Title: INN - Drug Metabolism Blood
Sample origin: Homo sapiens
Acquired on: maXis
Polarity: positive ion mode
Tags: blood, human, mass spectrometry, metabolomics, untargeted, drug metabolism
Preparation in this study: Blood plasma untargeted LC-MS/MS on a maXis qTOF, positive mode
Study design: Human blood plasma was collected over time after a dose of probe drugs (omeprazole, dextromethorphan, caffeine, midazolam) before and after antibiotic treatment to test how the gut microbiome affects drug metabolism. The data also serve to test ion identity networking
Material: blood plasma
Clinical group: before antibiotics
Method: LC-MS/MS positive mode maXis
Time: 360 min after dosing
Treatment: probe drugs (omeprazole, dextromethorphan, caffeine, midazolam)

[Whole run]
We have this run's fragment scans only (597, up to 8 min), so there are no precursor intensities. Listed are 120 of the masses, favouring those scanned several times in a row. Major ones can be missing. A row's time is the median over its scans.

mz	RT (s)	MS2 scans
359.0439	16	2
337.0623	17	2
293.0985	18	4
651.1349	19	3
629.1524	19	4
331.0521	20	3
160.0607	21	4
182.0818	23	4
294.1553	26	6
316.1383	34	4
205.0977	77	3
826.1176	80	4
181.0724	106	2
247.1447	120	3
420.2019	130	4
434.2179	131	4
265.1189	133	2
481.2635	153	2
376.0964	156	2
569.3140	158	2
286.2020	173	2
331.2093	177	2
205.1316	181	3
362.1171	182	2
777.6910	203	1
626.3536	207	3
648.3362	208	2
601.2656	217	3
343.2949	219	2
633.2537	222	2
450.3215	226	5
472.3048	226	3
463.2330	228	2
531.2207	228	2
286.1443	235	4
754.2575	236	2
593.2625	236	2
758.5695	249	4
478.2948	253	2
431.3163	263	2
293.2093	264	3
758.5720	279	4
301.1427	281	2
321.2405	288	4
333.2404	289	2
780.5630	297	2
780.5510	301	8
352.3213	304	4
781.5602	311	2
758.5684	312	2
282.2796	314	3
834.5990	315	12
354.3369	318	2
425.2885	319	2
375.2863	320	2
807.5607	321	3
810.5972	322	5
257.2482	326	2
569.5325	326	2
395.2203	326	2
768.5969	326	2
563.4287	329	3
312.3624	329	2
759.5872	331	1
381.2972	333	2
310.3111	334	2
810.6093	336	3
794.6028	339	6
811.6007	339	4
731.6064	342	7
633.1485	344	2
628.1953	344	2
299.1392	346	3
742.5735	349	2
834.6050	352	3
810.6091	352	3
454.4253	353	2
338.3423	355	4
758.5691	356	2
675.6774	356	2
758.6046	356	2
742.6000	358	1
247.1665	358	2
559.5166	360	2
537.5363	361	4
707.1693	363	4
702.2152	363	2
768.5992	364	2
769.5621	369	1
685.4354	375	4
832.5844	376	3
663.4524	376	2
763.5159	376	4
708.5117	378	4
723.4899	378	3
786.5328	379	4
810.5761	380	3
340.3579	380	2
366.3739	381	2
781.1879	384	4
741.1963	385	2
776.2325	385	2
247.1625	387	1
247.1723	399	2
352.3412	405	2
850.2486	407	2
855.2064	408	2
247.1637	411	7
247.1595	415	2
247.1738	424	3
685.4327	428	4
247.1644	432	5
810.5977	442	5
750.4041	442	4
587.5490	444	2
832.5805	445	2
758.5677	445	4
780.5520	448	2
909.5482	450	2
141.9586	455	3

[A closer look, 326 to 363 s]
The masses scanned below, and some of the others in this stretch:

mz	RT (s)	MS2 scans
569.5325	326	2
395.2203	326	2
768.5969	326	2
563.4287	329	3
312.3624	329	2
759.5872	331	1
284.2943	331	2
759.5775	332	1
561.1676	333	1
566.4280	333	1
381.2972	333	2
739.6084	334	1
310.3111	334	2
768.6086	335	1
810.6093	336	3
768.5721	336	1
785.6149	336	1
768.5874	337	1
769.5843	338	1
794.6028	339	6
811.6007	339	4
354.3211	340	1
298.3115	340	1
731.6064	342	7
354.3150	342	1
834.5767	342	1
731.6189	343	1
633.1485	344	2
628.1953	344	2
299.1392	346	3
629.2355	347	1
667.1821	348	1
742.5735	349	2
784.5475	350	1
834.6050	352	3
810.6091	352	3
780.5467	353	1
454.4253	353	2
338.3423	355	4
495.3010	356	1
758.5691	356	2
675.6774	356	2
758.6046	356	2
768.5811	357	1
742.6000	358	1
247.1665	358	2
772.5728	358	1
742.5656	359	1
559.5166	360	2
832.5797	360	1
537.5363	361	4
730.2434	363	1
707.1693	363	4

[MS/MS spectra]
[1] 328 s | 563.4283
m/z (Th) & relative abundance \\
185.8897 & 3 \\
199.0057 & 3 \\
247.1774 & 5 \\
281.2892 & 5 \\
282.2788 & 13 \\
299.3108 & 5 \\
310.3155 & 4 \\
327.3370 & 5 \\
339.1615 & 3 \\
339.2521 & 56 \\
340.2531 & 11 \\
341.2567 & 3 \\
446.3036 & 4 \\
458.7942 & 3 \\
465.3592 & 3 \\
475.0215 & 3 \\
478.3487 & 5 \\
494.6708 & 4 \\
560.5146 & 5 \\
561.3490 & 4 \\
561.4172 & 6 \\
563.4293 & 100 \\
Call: Ion C32H60NaO6+, likely [M+Na]+ of C32H60O6; structure open. This scan alone may not settle the call. Estimated probability 0.70.

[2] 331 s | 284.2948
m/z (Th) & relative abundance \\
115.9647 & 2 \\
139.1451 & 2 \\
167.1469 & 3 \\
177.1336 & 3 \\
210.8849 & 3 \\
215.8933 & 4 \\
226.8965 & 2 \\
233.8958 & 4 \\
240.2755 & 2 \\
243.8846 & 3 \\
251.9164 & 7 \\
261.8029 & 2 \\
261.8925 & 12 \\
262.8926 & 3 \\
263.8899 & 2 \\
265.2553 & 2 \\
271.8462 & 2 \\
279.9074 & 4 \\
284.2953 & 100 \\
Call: Best ion formula, uncertain: C18H38NO+.

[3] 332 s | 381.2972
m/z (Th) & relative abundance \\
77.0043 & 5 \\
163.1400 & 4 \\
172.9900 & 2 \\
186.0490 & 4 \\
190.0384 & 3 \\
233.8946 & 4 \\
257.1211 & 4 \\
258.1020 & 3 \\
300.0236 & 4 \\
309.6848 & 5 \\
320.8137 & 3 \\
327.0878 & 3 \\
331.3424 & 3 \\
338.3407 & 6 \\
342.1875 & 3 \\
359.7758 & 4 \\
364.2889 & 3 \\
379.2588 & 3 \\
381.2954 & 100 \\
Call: Ion formula C21H42NaO4+; adduct and structure open. Another ion of the same compound would help confirm this.

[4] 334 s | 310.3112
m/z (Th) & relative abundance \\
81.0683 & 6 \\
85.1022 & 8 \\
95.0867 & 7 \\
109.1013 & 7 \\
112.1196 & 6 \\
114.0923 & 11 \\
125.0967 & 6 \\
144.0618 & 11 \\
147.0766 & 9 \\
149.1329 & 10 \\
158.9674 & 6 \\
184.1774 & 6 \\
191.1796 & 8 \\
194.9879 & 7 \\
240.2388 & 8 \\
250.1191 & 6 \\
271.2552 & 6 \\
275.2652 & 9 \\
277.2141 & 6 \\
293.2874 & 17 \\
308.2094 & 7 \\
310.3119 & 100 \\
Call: Best ion formula, uncertain: C20H40NO+. This scan alone may not settle the call.

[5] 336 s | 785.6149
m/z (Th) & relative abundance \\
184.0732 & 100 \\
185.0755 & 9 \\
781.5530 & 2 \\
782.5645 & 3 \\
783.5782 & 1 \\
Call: Best ion formula, uncertain: C44H86N2O7P+. Estimated probability 0.81.

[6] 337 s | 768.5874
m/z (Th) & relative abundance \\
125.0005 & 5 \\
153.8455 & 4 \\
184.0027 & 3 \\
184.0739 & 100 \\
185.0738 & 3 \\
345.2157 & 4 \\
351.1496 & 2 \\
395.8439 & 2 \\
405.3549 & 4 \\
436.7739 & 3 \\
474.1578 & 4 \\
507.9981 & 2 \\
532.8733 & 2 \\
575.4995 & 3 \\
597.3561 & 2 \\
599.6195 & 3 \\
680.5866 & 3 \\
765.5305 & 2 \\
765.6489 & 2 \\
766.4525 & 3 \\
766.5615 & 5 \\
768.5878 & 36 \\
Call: Level 3: PC O-36:4 | C44H82NO7P | [M+H]+. Only the total of carbons and double bonds is known.

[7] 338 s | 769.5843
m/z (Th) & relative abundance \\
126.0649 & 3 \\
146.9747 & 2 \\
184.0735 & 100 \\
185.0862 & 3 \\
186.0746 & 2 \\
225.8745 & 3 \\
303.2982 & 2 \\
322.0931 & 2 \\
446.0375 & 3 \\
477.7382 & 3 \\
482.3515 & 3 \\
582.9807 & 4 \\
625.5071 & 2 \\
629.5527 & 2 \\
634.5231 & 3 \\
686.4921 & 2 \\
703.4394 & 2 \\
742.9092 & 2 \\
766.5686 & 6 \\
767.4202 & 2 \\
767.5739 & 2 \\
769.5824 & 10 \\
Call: A weak lead: SM 38:4;O3, C43H81N2O7P, [M+H]+. Estimated probability 0.67.

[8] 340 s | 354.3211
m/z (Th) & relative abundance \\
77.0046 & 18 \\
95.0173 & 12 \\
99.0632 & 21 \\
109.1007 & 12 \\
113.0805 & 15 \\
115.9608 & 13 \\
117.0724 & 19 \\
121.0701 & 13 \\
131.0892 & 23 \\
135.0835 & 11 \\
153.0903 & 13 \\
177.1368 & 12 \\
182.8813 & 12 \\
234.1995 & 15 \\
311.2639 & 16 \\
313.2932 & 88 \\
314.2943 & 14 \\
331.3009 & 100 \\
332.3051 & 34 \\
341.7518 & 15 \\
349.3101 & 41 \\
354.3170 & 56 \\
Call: By mass alone: 113.0805 C4H9N4+.

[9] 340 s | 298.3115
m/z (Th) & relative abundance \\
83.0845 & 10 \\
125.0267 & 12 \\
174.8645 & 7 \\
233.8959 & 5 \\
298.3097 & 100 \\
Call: Best ion formula, uncertain: C19H40NO+. This scan alone may not settle the call.

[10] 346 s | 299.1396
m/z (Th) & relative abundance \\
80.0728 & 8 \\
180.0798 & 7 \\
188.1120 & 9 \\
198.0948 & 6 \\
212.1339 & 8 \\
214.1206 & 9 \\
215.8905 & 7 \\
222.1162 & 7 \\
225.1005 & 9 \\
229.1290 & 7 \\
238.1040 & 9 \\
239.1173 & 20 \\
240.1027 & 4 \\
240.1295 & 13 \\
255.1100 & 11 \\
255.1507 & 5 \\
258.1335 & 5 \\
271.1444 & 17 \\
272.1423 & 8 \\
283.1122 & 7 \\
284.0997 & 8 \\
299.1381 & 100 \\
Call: Best ion formula, uncertain: C17H19N2O3+. Estimated probability 0.83.

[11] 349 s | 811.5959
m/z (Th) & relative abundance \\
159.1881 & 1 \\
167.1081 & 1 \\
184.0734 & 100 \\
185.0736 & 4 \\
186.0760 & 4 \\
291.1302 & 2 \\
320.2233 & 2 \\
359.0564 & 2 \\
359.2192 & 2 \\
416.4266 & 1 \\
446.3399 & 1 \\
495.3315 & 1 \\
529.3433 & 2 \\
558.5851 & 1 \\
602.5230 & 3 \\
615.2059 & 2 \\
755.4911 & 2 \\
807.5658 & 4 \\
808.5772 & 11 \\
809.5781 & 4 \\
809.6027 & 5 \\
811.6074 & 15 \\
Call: A weak lead: PC 38:4, C46H84NO8P, [M+H]+. The selected precursor is its M+1 isotope peak. Estimated probability 0.63.

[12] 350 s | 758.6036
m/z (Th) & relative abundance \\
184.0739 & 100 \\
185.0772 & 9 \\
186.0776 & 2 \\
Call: Best ion formula, uncertain: C43H85NO7P+.

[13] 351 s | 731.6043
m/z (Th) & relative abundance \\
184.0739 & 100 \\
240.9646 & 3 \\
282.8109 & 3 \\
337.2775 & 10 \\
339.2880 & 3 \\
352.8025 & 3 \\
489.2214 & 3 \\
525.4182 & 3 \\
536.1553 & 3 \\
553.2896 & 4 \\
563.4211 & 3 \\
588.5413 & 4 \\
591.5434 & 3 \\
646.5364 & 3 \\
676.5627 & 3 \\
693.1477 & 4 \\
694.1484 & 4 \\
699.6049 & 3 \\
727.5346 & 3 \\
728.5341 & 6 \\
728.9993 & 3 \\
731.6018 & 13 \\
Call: Best ion formula, uncertain: C41H84N2O6P+. Estimated probability 0.89. Likely class: Sphingolipids.

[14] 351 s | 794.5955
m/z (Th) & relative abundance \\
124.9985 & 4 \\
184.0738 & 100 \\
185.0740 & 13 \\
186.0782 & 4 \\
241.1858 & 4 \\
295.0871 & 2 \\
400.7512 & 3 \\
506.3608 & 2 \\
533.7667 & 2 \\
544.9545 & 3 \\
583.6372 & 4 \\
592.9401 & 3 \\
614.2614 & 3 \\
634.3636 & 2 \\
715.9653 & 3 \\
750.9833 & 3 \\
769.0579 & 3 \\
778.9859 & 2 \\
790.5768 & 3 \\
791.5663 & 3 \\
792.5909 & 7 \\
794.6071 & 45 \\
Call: A weak lead: PC O-38:6, C46H82NO7P, [M+H]+. The selected precursor is its M+2 isotope peak. Estimated probability 0.61.

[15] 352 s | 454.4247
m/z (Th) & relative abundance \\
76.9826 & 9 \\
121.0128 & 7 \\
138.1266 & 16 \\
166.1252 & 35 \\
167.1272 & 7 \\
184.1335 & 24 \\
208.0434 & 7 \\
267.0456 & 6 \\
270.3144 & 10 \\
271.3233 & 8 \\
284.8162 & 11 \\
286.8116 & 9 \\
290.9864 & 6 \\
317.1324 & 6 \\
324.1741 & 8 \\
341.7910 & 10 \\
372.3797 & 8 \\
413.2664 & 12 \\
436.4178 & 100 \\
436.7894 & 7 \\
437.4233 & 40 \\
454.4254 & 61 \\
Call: Best ion formula, uncertain: C28H56NO3+. Estimated probability 0.83.

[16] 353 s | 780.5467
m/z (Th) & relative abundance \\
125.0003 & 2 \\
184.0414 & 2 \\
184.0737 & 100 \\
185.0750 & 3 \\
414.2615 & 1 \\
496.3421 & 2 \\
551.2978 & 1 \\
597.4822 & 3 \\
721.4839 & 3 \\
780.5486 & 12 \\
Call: Best ion formula, uncertain: C44H79NO8P+. This scan alone may not settle the call. Estimated probability 0.55.

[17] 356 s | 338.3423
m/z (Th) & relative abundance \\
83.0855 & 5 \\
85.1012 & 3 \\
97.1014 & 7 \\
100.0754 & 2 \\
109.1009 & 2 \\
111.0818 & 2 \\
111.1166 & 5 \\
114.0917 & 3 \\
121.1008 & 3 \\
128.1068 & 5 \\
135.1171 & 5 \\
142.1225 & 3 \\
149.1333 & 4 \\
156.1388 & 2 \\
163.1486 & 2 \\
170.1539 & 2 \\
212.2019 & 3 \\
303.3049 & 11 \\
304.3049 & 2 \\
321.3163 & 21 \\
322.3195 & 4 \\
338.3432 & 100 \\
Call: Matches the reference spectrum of FA 22:1 amide: C22H43NO, ion [M+H]+. The chain is known only by its carbons and double bonds.

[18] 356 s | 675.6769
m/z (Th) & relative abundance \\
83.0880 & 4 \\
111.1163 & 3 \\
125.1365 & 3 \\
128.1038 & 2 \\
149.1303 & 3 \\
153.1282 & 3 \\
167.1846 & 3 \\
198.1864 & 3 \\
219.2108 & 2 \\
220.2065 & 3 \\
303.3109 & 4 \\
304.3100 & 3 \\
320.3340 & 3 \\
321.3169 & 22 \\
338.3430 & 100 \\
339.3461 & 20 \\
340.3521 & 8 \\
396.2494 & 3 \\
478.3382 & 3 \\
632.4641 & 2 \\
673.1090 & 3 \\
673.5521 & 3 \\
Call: Elutes with scan 17, and together they fit one molecule, C22H43NO, as [M+H]+ there and [2M+H]+ here. That would make the ion C44H87N2O2+.

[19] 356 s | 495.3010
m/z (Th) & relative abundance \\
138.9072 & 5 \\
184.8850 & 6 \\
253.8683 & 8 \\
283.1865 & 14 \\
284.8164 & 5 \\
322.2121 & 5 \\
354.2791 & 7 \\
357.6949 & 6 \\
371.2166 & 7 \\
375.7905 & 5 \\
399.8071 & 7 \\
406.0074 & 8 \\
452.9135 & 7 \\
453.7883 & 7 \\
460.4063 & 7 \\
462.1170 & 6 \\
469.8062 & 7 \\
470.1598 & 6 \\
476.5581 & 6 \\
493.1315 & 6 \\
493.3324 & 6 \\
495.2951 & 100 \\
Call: Ion formula C29H45NaO3P+; adduct and structure open. Another ion of the same compound would help confirm this.

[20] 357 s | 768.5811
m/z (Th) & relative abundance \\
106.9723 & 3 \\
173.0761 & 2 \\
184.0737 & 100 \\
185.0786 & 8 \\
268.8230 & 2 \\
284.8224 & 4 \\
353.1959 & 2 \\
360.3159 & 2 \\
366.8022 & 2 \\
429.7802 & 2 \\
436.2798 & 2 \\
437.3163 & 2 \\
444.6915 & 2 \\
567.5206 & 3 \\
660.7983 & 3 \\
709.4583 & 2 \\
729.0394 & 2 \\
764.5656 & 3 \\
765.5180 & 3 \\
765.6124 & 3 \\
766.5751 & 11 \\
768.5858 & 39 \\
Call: Probably PC O-36:4, C44H82NO7P, as [M+H]+. This scan alone may not settle the call. Estimated probability 0.79.

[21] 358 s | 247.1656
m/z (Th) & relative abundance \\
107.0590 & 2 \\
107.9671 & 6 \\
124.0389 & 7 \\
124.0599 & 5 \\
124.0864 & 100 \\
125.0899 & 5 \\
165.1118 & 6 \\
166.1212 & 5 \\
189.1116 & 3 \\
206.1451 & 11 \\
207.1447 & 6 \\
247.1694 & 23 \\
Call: Best ion formula, uncertain: C12H19N6+. This scan alone may not settle the call. Estimated probability 0.86.

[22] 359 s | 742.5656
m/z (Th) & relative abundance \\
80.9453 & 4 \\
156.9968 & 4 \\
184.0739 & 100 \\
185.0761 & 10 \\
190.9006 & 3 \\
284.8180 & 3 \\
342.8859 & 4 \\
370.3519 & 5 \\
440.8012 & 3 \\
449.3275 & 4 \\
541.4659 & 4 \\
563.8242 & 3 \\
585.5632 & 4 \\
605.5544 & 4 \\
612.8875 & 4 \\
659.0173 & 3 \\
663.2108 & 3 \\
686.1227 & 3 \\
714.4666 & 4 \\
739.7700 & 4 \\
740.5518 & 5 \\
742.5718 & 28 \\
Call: Best ion formula, uncertain: C42H81NO7P+. This scan alone may not settle the call. Estimated probability 0.72.

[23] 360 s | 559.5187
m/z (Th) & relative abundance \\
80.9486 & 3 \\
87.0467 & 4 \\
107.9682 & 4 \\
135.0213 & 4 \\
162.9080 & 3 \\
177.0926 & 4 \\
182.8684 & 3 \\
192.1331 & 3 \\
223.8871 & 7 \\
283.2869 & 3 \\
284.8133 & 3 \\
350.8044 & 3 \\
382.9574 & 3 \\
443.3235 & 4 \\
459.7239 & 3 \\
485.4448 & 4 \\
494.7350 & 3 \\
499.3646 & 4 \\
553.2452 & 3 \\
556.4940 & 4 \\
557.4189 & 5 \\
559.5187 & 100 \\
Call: Ion formula C34H68N2NaO2+; adduct and structure open. Another ion of the same compound would help confirm this.

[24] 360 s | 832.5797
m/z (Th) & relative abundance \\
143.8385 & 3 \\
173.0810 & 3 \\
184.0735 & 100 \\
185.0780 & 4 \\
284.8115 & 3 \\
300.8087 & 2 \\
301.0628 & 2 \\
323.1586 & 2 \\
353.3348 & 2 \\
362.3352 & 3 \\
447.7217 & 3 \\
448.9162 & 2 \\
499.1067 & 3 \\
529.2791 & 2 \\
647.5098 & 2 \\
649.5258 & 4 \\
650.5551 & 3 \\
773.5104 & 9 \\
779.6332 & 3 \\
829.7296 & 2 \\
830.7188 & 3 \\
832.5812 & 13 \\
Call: Best ion formula, uncertain: C48H83NO8P+. Estimated probability 0.70.

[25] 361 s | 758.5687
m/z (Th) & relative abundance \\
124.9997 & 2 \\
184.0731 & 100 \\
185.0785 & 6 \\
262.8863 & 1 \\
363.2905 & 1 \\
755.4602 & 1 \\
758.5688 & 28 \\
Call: PC 34:2, C42H80NO8P, [M+H]+; phosphatidylcholine by its class-specific fragments. Only the total of carbons and double bonds is known.

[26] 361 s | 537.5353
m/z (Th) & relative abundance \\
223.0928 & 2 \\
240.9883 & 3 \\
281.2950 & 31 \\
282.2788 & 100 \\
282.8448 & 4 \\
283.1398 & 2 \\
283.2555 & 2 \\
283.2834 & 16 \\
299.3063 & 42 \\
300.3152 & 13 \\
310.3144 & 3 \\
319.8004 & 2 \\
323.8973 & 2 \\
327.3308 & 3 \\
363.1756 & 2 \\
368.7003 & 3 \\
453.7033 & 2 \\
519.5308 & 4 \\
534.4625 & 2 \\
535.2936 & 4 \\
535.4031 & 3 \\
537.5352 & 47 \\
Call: Tentatively N-[2-(hexadecanoylamino)ethyl]hexadecanamide, CCCCCCCCCCCCCCCC(=O)NCCNC(=O)CCCCCCCCCCCCCCC or a related isomer (C34H68N2O2, [M+H]+). Estimated probability 0.65. Likely class: Fatty Acyls.

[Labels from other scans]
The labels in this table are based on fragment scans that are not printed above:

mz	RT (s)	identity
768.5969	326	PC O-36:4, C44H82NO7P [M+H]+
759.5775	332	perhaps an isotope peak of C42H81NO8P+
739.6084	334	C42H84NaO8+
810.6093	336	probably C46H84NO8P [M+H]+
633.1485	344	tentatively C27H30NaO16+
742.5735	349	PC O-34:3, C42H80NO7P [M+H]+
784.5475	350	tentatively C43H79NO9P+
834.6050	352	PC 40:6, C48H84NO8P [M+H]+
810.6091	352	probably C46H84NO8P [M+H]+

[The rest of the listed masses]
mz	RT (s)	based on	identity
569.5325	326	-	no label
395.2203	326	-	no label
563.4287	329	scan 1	probably C32H60O6 [M+Na]+
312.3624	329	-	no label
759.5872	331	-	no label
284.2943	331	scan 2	tentatively C18H38NO+
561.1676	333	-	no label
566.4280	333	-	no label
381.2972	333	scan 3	probably C21H42NaO4+
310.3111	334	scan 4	tentatively C20H40NO+
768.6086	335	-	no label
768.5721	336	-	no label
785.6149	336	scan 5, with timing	probably [M+NH4]+ of the molecule that gives 768.5874 (PC O-36:4)
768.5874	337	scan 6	PC O-36:4, C44H82NO7P [M+H]+
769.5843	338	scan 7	tentatively SM 38:4;O3, C43H81N2O7P [M+H]+
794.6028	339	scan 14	perhaps an isotope peak of C46H83NO7P+
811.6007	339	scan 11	perhaps an isotope peak of C46H85NO8P+
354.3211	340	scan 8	no label
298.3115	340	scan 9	tentatively C19H40NO+
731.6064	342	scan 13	tentatively C41H84N2O6P+
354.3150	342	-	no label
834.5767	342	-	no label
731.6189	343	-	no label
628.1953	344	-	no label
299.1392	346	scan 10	tentatively C17H19N2O3+
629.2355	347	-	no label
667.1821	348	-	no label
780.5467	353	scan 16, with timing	tentatively C44H79NO8P+, though it may just be [M+Na]+ of the molecule that gives 758.5691 (PC 34:2)
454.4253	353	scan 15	tentatively C28H56NO3+
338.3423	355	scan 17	putatively FA 22:1 amide, C22H43NO [M+H]+, usually a lab contaminant
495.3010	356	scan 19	probably C29H45NaO3P+
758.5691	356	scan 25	PC 34:2, C42H80NO8P [M+H]+
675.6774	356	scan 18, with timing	probably [2M+H]+ of the molecule that gives 338.3423 (putatively FA 22:1 amide), usually a lab contaminant
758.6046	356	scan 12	tentatively C43H85NO7P+
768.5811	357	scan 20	likely PC O-36:4, C44H82NO7P [M+H]+
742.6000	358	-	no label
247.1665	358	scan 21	tentatively C12H19N6+
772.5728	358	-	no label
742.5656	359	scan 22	tentatively C42H81NO7P+
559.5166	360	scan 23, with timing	probably [M+Na]+ of the molecule that gives 537.5363 (tentatively N-[2-(hexadecanoylamino)ethyl]hexadecanamide or an isomer), usually a lab contaminant
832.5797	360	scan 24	tentatively C48H83NO8P+
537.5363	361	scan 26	tentatively N-[2-(hexadecanoylamino)ethyl]hexadecanamide or an isomer, C34H68N2O2 [M+H]+, usually a lab contaminant
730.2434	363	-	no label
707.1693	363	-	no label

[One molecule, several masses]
- At 337 s, 2 masses probably come from one molecule, PC O-36:4 (C44H82NO7P): 768.5874 [M+H]+ and 785.6149 [M+NH4]+.
- At 355 s, 2 masses probably come from one molecule, putatively FA 22:1 amide (C22H43NO), usually a lab contaminant: 338.3423 [M+H]+ and 675.6774 [2M+H]+.
- At 361 s, 2 masses probably come from one molecule, tentatively N-[2-(hexadecanoylamino)ethyl]hexadecanamide or an isomer (C34H68N2O2), usually a lab contaminant: 537.5363 [M+H]+ and 559.5166 [M+Na]+.